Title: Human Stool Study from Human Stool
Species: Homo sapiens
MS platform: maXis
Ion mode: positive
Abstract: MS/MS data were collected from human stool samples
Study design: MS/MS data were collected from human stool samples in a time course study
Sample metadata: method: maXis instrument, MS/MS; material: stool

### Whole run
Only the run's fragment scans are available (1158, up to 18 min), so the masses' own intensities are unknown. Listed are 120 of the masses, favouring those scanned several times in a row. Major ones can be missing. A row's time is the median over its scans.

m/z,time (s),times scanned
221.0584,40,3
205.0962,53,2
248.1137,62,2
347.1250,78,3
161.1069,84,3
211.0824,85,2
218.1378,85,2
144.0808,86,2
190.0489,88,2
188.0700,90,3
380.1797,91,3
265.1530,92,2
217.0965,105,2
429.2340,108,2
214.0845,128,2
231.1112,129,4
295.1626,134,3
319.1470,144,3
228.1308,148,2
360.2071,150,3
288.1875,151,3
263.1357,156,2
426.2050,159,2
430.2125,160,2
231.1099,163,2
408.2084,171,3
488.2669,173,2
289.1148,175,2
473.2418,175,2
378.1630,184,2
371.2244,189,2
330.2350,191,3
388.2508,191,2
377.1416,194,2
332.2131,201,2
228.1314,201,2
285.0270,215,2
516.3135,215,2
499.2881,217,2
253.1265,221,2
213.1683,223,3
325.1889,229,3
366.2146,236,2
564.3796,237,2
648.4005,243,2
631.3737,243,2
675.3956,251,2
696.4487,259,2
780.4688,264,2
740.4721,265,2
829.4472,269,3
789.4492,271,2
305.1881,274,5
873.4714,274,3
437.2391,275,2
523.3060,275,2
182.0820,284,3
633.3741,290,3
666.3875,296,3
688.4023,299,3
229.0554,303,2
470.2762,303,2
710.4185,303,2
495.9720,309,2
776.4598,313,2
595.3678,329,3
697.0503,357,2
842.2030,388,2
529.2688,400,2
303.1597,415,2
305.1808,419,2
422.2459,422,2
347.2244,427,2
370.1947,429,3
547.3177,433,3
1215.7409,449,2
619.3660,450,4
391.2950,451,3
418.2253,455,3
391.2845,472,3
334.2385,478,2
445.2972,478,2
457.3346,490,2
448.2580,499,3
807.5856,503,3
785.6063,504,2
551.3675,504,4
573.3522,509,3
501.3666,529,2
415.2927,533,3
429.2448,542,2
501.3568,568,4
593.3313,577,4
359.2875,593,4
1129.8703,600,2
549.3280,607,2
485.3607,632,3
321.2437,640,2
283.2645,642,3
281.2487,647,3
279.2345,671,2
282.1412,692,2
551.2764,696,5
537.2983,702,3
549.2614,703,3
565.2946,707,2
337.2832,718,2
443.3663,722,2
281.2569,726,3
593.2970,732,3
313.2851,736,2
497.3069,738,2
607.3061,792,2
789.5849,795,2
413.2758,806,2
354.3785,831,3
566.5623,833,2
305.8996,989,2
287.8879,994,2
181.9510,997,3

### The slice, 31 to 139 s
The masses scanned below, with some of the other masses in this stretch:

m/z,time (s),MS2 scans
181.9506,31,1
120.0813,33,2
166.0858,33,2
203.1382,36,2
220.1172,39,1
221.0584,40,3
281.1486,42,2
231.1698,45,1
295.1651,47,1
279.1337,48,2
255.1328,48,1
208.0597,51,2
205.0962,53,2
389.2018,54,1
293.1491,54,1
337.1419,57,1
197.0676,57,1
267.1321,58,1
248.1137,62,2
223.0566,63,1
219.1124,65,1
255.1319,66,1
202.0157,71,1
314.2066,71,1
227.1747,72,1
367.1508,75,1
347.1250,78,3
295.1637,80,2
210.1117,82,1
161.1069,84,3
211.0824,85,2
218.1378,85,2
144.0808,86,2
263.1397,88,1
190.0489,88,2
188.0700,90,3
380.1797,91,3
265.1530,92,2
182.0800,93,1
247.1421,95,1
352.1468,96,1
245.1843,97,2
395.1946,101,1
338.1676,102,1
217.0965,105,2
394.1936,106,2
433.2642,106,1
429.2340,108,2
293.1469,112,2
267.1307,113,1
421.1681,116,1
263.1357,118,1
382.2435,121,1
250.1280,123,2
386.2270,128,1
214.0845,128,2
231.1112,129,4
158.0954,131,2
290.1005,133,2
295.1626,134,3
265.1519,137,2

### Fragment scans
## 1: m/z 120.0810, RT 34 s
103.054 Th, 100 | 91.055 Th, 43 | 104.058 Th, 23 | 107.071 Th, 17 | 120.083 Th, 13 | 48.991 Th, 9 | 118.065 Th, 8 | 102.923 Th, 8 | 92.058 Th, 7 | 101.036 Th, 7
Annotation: The ion is C8H10N+. This scan alone may not settle the call. (p = 0.90).
Annotated peaks:
  91.055 C7H7+ loss of CH3N
  103.054 C8H7+ loss of NH3

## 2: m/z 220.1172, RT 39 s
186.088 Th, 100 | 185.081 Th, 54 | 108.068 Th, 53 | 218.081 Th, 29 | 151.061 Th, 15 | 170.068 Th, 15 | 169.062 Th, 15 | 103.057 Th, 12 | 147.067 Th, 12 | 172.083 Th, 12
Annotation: Mass differences fit H2O + NH3 to 185.081.

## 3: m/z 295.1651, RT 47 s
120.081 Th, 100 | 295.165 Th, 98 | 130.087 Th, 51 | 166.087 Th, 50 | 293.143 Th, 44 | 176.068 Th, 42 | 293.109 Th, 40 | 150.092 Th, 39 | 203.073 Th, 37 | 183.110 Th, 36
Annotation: Candidate ion formulas, none certain: C15H23N2O4+ 0.24.

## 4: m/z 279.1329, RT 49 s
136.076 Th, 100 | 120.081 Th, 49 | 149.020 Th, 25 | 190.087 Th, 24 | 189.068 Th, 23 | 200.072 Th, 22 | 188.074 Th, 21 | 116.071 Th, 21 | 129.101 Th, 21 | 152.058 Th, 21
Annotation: Likely formula C14H18N2O4 ([M+H]+, ion C14H19N2O4+). This scan alone may not settle the call. (p = 0.74).
Annotated peaks:
  116.071 C5H10NO2+
  120.081 C8H10N+
  129.101 C6H13N2O+
  136.076 C8H10NO+
  190.087 C11H12NO2+ loss of C3H7NO2
  200.072 C12H10NO2+

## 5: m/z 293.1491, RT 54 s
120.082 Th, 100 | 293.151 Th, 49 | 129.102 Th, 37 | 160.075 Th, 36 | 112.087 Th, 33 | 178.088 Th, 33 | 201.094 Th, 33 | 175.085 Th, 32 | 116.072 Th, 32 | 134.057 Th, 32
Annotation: Small ions: 116.072 C5H10NO2+. Candidate ion formulas, none certain: C15H21N2O4+ 0.39.

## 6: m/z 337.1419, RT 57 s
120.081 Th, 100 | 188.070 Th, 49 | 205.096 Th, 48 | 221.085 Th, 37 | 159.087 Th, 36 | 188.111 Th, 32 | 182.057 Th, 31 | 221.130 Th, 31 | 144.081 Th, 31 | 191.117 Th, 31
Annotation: Small ions: 120.081 C8H10N+. Candidate ion formulas, none certain: C13H25N2O6S+ 0.26.

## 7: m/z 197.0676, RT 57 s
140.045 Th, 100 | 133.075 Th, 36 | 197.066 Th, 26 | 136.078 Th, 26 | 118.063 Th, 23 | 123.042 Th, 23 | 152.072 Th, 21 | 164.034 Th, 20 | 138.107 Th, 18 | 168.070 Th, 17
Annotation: Best ion formula, uncertain: C7H9N4O3+. This scan alone may not settle the call. Much of the strong signal is not assigned to this ion.

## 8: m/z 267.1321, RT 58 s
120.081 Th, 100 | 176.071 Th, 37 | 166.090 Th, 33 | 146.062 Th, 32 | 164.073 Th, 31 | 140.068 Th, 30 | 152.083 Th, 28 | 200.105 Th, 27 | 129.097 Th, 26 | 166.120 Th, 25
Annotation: Best ion formula, uncertain: C13H19N2O4+. This spectrum alone may not be enough to confirm it. (p = 0.71).
Annotated peaks:
  120.081 C8H10N+
  146.062 C9H8NO+
  176.071 C10H10NO2+ loss of C3H9NO2

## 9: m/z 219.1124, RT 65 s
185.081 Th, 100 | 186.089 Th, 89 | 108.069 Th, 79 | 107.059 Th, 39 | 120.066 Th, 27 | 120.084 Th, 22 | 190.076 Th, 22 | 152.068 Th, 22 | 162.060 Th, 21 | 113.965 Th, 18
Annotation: No annotation.

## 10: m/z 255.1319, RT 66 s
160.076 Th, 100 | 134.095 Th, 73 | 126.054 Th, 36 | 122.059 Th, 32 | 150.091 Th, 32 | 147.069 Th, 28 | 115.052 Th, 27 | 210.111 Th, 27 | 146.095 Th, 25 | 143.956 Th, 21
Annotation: Mass differences fit CH3NO to 210.111. Candidate ion formulas, none certain: C12H19N2O4+ 0.10.

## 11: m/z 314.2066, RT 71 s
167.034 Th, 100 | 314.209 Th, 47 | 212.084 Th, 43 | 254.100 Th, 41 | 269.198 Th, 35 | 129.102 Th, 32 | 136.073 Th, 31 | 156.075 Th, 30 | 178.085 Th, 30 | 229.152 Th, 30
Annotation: Unassigned.

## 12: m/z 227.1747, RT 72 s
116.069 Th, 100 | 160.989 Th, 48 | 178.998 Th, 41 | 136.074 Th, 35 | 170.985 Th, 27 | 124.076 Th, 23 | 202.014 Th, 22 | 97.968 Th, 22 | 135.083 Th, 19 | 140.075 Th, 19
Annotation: Small ions: 116.069 C5H10NO2+.

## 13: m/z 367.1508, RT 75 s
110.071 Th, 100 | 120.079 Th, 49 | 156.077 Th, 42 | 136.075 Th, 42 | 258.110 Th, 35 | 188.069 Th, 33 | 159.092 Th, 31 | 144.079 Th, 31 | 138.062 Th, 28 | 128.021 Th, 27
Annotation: Best ion formula, uncertain: C17H23N2O7+. This spectrum alone may not be enough to confirm it. (p = 0.61).
Annotated peaks:
  136.075 C8H10NO+
  159.092 C10H11N2+
  188.069 C11H10NO2+

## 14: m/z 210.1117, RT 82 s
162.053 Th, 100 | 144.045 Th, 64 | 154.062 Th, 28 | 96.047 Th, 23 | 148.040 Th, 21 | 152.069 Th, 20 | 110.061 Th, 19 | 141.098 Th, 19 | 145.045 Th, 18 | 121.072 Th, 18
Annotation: Best ion formula, uncertain: C11H16NO3+. (p = 0.54).
Annotated peaks:
  110.061 C6H8NO+
  144.045 C9H6NO+
  148.040 C8H6NO2+
  152.069 C8H10NO2+ loss of C3H6O
  162.053 C9H8NO2+

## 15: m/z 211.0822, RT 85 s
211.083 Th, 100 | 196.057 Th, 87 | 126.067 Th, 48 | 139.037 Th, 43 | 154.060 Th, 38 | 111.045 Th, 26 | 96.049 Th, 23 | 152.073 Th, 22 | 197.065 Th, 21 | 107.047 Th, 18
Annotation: Likely 1,3,7-trimethyluric acid, Cn1c(=O)c2c(nc(O)n2C)n(C)c1=O or a close isomer (C8H10N4O3, [M+H]+). (p = 0.84). Class: Imidazopyrimidines.
Annotated peaks:
  111.045 C6H7O2+
  126.067 C5H8N3O+ loss of C3H3NO2
  154.060 C6H8N3O2+ loss of C2H3NO
  197.065 C7H9N4O3+ loss of CH2
  211.083 C8H11N4O3+ precursor
Candidates for C8H10N4O3 [M+H]+, with the chance of each:
  1,3,7-trimethyluric acid, Cn1c(=O)c2c(nc(O)n2C)n(C)c1=O (48%)
  1,3,9-trimethyluric acid, Cn1c(=O)c2[nH]c(=O)n(C)c2n(C)c1=O (11%)
  1,7,9-trimethyl-3H-purine-2,6,8-trione, Cn1c(=O)[nH]c2c(c1=O)n(C)c(=O)n2C (6%)
  2-methoxy-1,7-dimethyl-9H-purine-6,8-dione, COc1nc2nc(O)n(C)c2c(=O)n1C (in silico) (4%)
  none of these (31%)

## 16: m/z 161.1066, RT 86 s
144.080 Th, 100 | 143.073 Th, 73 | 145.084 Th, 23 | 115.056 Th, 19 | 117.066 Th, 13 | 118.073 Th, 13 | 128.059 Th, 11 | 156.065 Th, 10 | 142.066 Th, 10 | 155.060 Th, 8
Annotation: [M+H]+ of C10H12N2, probably Tryptamine, NCCc1c[nH]c2ccccc12. (p = 0.78). Class: Indoles and derivatives. This scan alone may not settle the call.
Annotated peaks:
  115.056 C9H7+ loss of CH6N2
  144.080 C10H10N+ loss of NH3
Candidates for C10H12N2 [M+H]+, with the chance of each:
  Tryptamine, NCCc1c[nH]c2ccccc12 (78%)
  none of these (22%)

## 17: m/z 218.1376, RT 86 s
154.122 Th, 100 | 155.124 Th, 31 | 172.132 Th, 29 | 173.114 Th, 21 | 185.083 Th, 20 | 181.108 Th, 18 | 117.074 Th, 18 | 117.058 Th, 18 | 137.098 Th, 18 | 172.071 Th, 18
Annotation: Best ion formula, uncertain: C10H20NO4+. Much of the strong signal is not assigned to this ion.

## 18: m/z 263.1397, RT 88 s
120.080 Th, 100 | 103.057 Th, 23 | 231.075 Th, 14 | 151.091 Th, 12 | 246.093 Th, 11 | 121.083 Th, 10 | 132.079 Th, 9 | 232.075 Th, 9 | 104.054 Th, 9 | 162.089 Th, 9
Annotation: Candidate ion formulas, none certain: C11H23N2O3S+ 0.08.

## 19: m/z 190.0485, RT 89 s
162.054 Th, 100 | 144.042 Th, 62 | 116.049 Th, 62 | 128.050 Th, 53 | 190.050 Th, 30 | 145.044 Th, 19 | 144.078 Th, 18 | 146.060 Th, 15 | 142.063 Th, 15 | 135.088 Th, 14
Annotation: Likely formula C10H7NO3 ([M+H]+, ion C10H8NO3+). (p = 0.84).
Annotated peaks:
  116.049 C8H6N+ loss of C2H2O3
  128.050 C9H6N+ loss of CH2O3
  146.060 C9H8NO+ loss of CO2
  162.054 C9H8NO2+ loss of CO
  190.050 C10H8NO3+ precursor

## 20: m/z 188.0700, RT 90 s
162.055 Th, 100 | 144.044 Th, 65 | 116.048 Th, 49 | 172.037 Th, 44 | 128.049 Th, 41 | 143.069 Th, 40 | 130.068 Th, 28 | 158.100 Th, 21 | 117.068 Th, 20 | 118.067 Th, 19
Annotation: The ion is C11H10NO2+.

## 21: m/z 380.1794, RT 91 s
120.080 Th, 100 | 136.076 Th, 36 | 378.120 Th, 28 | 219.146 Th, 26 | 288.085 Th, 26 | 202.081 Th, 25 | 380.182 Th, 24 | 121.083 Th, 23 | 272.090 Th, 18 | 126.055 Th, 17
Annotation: No confident match or formula.

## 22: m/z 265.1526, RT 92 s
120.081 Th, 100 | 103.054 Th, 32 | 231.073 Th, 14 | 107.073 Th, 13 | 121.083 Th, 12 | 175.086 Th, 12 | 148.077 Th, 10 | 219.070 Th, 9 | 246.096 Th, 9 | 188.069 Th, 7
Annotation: Best ion formula, uncertain: C14H21N2O3+. (p = 0.52). Class: Carboxylic acids and derivatives.
Annotated peaks:
  103.054 C8H7+
  120.081 C8H10N+
  148.077 C9H10NO+
  175.086 C10H11N2O+ loss of C4H10O2
  188.069 C11H10NO2+

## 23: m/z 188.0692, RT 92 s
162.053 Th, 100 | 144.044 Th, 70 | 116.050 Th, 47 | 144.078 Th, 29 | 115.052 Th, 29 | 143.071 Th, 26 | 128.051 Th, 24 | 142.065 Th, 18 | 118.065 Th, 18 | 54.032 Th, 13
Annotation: Best ion formula, uncertain: C11H10NO2+. Much of the strong signal is not assigned to this ion.

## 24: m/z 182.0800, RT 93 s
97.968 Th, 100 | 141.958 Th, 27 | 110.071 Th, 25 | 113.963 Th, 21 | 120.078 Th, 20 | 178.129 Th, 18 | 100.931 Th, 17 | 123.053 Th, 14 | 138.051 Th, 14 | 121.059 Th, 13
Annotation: Best ion formula, uncertain: C9H12NO3+. This scan alone may not settle the call. Much of the strong signal is not assigned to this ion.

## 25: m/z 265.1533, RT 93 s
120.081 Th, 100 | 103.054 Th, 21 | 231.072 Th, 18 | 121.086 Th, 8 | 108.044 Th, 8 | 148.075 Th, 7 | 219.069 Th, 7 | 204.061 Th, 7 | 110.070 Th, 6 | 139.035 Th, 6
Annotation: Likely formula C14H20N2O3 ([M+H]+, ion C14H21N2O3+). (p = 0.80). Class: Carboxylic acids and derivatives.
Annotated peaks:
  103.054 C8H7+
  108.044 C6H6NO+
  120.081 C8H10N+
  148.075 C9H10NO+

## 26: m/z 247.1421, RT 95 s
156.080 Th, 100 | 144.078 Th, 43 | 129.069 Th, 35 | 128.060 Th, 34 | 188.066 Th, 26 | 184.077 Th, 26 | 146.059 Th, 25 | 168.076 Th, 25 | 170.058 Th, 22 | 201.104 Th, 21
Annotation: Mass differences fit C3H9NO2 to 156.080.

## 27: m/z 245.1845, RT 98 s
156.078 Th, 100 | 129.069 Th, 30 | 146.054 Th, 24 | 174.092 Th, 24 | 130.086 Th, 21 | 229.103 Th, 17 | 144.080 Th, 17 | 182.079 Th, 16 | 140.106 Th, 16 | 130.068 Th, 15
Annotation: Candidate ion formulas, none certain: C12H25N2O3+ 0.10.

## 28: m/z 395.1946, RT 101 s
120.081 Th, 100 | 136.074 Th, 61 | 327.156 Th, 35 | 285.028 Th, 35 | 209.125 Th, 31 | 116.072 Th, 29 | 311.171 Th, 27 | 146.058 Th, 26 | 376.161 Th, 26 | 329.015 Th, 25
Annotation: Likely formula C18H26N4O6 ([M+H]+, ion C18H27N4O6+). (p = 0.86). Class: Polypeptides. This scan alone may not settle the call.
Annotated peaks:
  116.072 C5H10NO2+
  120.081 C8H10N+
  209.125 C6H17N4O4+
  311.171 C14H23N4O4+ loss of C4H4O2
  327.156 C15H23N2O6+ loss of C3H4N2
Candidates for C18H26N4O6 [M+H]+, with the chance of each:
  CC(NC(=O)C(Cc1ccccc1)NC(=O)C(NC(=O)CN)C(C)O)C(=O)O (in silico) (16%)
  none of these (84%)

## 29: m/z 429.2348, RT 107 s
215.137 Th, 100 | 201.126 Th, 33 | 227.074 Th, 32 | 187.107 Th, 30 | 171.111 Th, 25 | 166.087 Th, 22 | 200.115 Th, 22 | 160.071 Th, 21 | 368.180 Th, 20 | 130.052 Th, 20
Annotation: Best ion formula, uncertain: C19H33N4O7+. This scan alone may not settle the call. (p = 0.72).
Annotated peaks:
  160.071 C5H10N3O3+
  166.087 C9H12NO2+
  171.111 C8H15N2O2+
  187.107 C8H15N2O3+
  201.126 C14H17O+
  215.137 C10H19N2O3+
  368.180 C17H26N3O6+ loss of C2H7NO

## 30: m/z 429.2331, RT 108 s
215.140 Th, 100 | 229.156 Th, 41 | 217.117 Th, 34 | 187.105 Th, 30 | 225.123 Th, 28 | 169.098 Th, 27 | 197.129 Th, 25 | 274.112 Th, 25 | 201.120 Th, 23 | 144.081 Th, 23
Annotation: Best ion formula, uncertain: C19H33N4O7+. This scan alone may not settle the call. (p = 0.77).
Annotated peaks:
  144.081 C10H10N+
  169.098 C8H13N2O2+
  197.129 C10H17N2O2+
  215.140 C10H19N2O3+
  217.117 C9H17N2O4+
  225.123 C11H17N2O3+
  229.156 C11H21N2O3+

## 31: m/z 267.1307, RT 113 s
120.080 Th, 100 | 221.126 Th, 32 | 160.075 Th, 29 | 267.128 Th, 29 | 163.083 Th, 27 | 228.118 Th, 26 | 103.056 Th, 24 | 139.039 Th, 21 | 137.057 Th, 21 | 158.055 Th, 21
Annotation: Mass differences fit CH2O2 to 221.126. Candidate ion formulas, none certain: C13H19N2O4+ 0.26.

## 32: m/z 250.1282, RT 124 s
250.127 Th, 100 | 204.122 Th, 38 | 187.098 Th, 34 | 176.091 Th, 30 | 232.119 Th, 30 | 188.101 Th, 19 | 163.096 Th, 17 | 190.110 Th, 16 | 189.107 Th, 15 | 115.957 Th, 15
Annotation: Mass differences fit H2O to 232.119, CH2O2 to 204.122. Candidate ion formulas, none certain: C10H20NO6+ 0.84. Top candidate: [M+H]+ of C10H19NO6. Assuming C10H20NO6+: fragment formulas: 232.119 C10H18NO5+, 204.122 C9H18NO4+, 187.098 C9H15O4+, 176.091 C7H14NO4+, 163.096 C7H15O4+.

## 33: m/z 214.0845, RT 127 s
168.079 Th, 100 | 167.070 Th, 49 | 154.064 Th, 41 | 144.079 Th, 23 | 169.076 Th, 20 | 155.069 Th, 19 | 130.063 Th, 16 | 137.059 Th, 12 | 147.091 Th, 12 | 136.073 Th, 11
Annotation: Likely formula C13H11NO2 ([M+H]+, ion C13H12NO2+). This scan alone may not settle the call. (p = 0.88).
Annotated peaks:
  137.059 C8H9O2+ loss of C5H3N
  144.079 C10H10N+ loss of C3H2O2
  154.064 C11H8N+ loss of C2H4O2
  168.079 C12H10N+ loss of CH2O2
Candidates for C13H11NO2 [M+H]+, with the chance of each:
  5-(1H-indol-3-yl)penta-2,4-dienoic acid, O=C(O)C=CC=Cc1c[nH]c2ccccc12 (7%)
  2-(3H-pyrrolo[1,2-a]indol-3-yl)acetic acid, O=C(O)CC1C=Cn2c1cc1ccccc12 (4%)
  none of these (89%)

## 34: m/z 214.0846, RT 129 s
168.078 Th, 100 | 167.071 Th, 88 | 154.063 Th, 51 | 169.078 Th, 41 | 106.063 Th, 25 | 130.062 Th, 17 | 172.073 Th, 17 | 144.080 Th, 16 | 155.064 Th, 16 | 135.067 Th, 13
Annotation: Best ion formula, uncertain: C13H12NO2+.

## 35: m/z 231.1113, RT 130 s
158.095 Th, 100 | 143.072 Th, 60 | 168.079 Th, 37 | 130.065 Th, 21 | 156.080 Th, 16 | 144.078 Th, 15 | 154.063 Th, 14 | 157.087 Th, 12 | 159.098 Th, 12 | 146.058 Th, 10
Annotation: [M+H]+, C13H14N2O2, CC1NC(C(=O)O)Cc2c1[nH]c1ccccc21, Tetrahydroharman-3-carboxylic acid [level 2].
Annotated peaks:
  130.065 C9H8N+ indolylmethyl (quinolinium)
  146.058 C9H8NO+ loss of C4H7NO
  156.080 C11H10N+ loss of C2H5NO2
  158.095 C11H12N+ loss of C2H3NO2
  168.079 C12H10N+ loss of CH5NO2

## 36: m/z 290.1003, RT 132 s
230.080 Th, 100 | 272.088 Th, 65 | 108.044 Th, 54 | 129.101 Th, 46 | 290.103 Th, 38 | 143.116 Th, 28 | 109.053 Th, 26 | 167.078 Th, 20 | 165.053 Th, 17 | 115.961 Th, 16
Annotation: Best ion formula, uncertain: C15H16NO5+. This scan alone may not settle the call. (p = 0.54).
Annotated peaks:
  108.044 C6H6NO+
  165.053 C9H9O3+
  230.080 C13H12NO3+ loss of C2H4O2
  290.103 C15H16NO5+ precursor

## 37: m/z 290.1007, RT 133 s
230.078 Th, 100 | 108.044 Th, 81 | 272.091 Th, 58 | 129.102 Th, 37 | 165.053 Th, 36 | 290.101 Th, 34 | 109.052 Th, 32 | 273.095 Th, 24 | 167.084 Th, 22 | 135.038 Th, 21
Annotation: Best ion formula, uncertain: C15H16NO5+. This scan alone may not settle the call.

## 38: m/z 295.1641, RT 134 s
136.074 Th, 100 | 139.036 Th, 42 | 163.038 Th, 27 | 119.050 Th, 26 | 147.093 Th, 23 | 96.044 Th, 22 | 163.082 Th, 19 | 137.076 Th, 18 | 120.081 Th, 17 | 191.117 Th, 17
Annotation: Likely formula C15H22N2O4 ([M+H]+, ion C15H23N2O4+). (p = 0.87). Class: Carboxylic acids and derivatives. This scan alone may not settle the call.
Annotated peaks:
  96.044 C5H6NO+
  119.050 C8H7O+
  120.081 C8H10N+
  136.074 C8H10NO+
  147.093 C9H11N2+
  163.038 C9H7O3+
  191.117 C11H15N2O+
Candidates for C15H22N2O4 [M+H]+, with the chance of each:
  H-Tyr-Ile-OH, CCC(C)C(NC(=O)C(N)Cc1ccc(O)cc1)C(=O)O (7%)
  H-Tyr-Leu-OH, CC(C)CC(NC(=O)C(N)Cc1ccc(O)cc1)C(=O)O (4%)
  2-(6-aminohexanoylamino)-3-(4-hydroxyphenyl)propanoic acid, NCCCCCC(=O)NC(Cc1ccc(O)cc1)C(=O)O (3%)
  none of these (86%)

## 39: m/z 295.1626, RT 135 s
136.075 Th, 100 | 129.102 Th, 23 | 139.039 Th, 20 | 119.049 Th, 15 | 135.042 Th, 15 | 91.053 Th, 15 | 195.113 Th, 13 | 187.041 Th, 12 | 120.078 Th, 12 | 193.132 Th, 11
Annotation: Best ion formula, uncertain: C15H23N2O4+. (p = 0.51).
Annotated peaks:
  91.053 C7H7+
  119.049 C8H7O+
  129.102 C6H13N2O+
  136.075 C8H10NO+
  139.039 C7H7O3+
  193.132 C11H17N2O+
  195.113 C10H15N2O2+

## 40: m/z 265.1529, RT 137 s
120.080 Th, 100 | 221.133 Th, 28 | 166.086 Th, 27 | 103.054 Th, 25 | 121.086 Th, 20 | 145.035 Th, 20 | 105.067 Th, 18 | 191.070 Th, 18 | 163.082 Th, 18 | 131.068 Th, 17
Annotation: Best ion formula, uncertain: C14H21N2O3+. This scan alone may not settle the call. (p = 0.74).
Annotated peaks:
  103.054 C8H7+
  105.067 C3H9N2O2+
  120.080 C8H10N+
  166.086 C9H12NO2+ loss of C5H9NO
  191.070 C11H11O3+ loss of C3H10N2

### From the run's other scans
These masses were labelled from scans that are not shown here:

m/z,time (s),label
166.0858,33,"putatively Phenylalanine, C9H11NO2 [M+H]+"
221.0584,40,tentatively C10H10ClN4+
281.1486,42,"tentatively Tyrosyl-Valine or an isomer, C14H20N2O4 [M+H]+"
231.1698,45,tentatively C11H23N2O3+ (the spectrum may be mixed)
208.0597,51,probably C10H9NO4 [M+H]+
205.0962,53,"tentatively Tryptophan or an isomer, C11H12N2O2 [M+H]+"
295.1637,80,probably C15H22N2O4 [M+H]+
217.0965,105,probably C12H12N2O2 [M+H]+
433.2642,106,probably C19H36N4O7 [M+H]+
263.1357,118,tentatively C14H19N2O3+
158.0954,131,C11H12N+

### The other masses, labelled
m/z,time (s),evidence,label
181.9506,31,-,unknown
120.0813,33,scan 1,probably C8H10N+
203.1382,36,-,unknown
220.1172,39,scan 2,unknown
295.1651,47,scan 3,unknown
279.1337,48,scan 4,probably C14H18N2O4 [M+H]+
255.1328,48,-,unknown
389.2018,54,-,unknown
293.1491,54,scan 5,unknown
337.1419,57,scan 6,unknown
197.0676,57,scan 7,tentatively C7H9N4O3+ (the spectrum may be mixed)
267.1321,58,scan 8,tentatively C13H19N2O4+
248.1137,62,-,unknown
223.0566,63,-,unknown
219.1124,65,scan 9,unknown
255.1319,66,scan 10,unknown
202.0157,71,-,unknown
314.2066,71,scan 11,unknown
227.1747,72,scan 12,unknown
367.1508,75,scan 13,tentatively C17H23N2O7+
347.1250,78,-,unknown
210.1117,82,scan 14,tentatively C11H16NO3+
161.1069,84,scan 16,"likely Tryptamine, C10H12N2 [M+H]+"
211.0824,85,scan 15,"likely 1,3,7-trimethyluric acid or an isomer, C8H10N4O3 [M+H]+"
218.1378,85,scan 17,tentatively C10H20NO4+ (the spectrum may be mixed)
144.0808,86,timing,probably [M+H-NH3]+ of the molecule that gives 161.1069 (likely Tryptamine)
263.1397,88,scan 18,unknown
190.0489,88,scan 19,probably C10H7NO3 [M+H]+
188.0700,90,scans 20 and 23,probably C11H10NO2+
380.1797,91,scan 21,unknown
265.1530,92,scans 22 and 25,probably C14H20N2O3 [M+H]+
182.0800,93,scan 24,tentatively C9H12NO3+ (the spectrum may be mixed)
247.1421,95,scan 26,unknown
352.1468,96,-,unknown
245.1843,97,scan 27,unknown
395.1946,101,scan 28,probably C18H26N4O6 [M+H]+
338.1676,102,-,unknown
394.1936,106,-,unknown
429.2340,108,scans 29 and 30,tentatively C19H33N4O7+
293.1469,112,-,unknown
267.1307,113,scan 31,unknown
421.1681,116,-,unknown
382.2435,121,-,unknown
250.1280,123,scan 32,unknown
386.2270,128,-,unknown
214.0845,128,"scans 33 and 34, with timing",probably [M+H-NH3]+ of the molecule that gives 231.1112 (putatively Tetrahydroharman-3-carboxylic acid)
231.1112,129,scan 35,"putatively Tetrahydroharman-3-carboxylic acid, C13H14N2O2 [M+H]+"
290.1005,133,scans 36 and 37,tentatively C15H16NO5+
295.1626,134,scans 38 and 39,probably C15H22N2O4 [M+H]+
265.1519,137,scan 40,tentatively C14H21N2O3+

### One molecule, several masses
- At 84 s, 2 masses probably come from one molecule, likely Tryptamine (C10H12N2): 161.1069 [M+H]+ and 144.0808 [M+H-NH3]+.
- At 129 s, 2 masses probably come from one molecule, putatively Tetrahydroharman-3-carboxylic acid (C13H14N2O2): 231.1112 [M+H]+ and 214.0845 [M+H-NH3]+.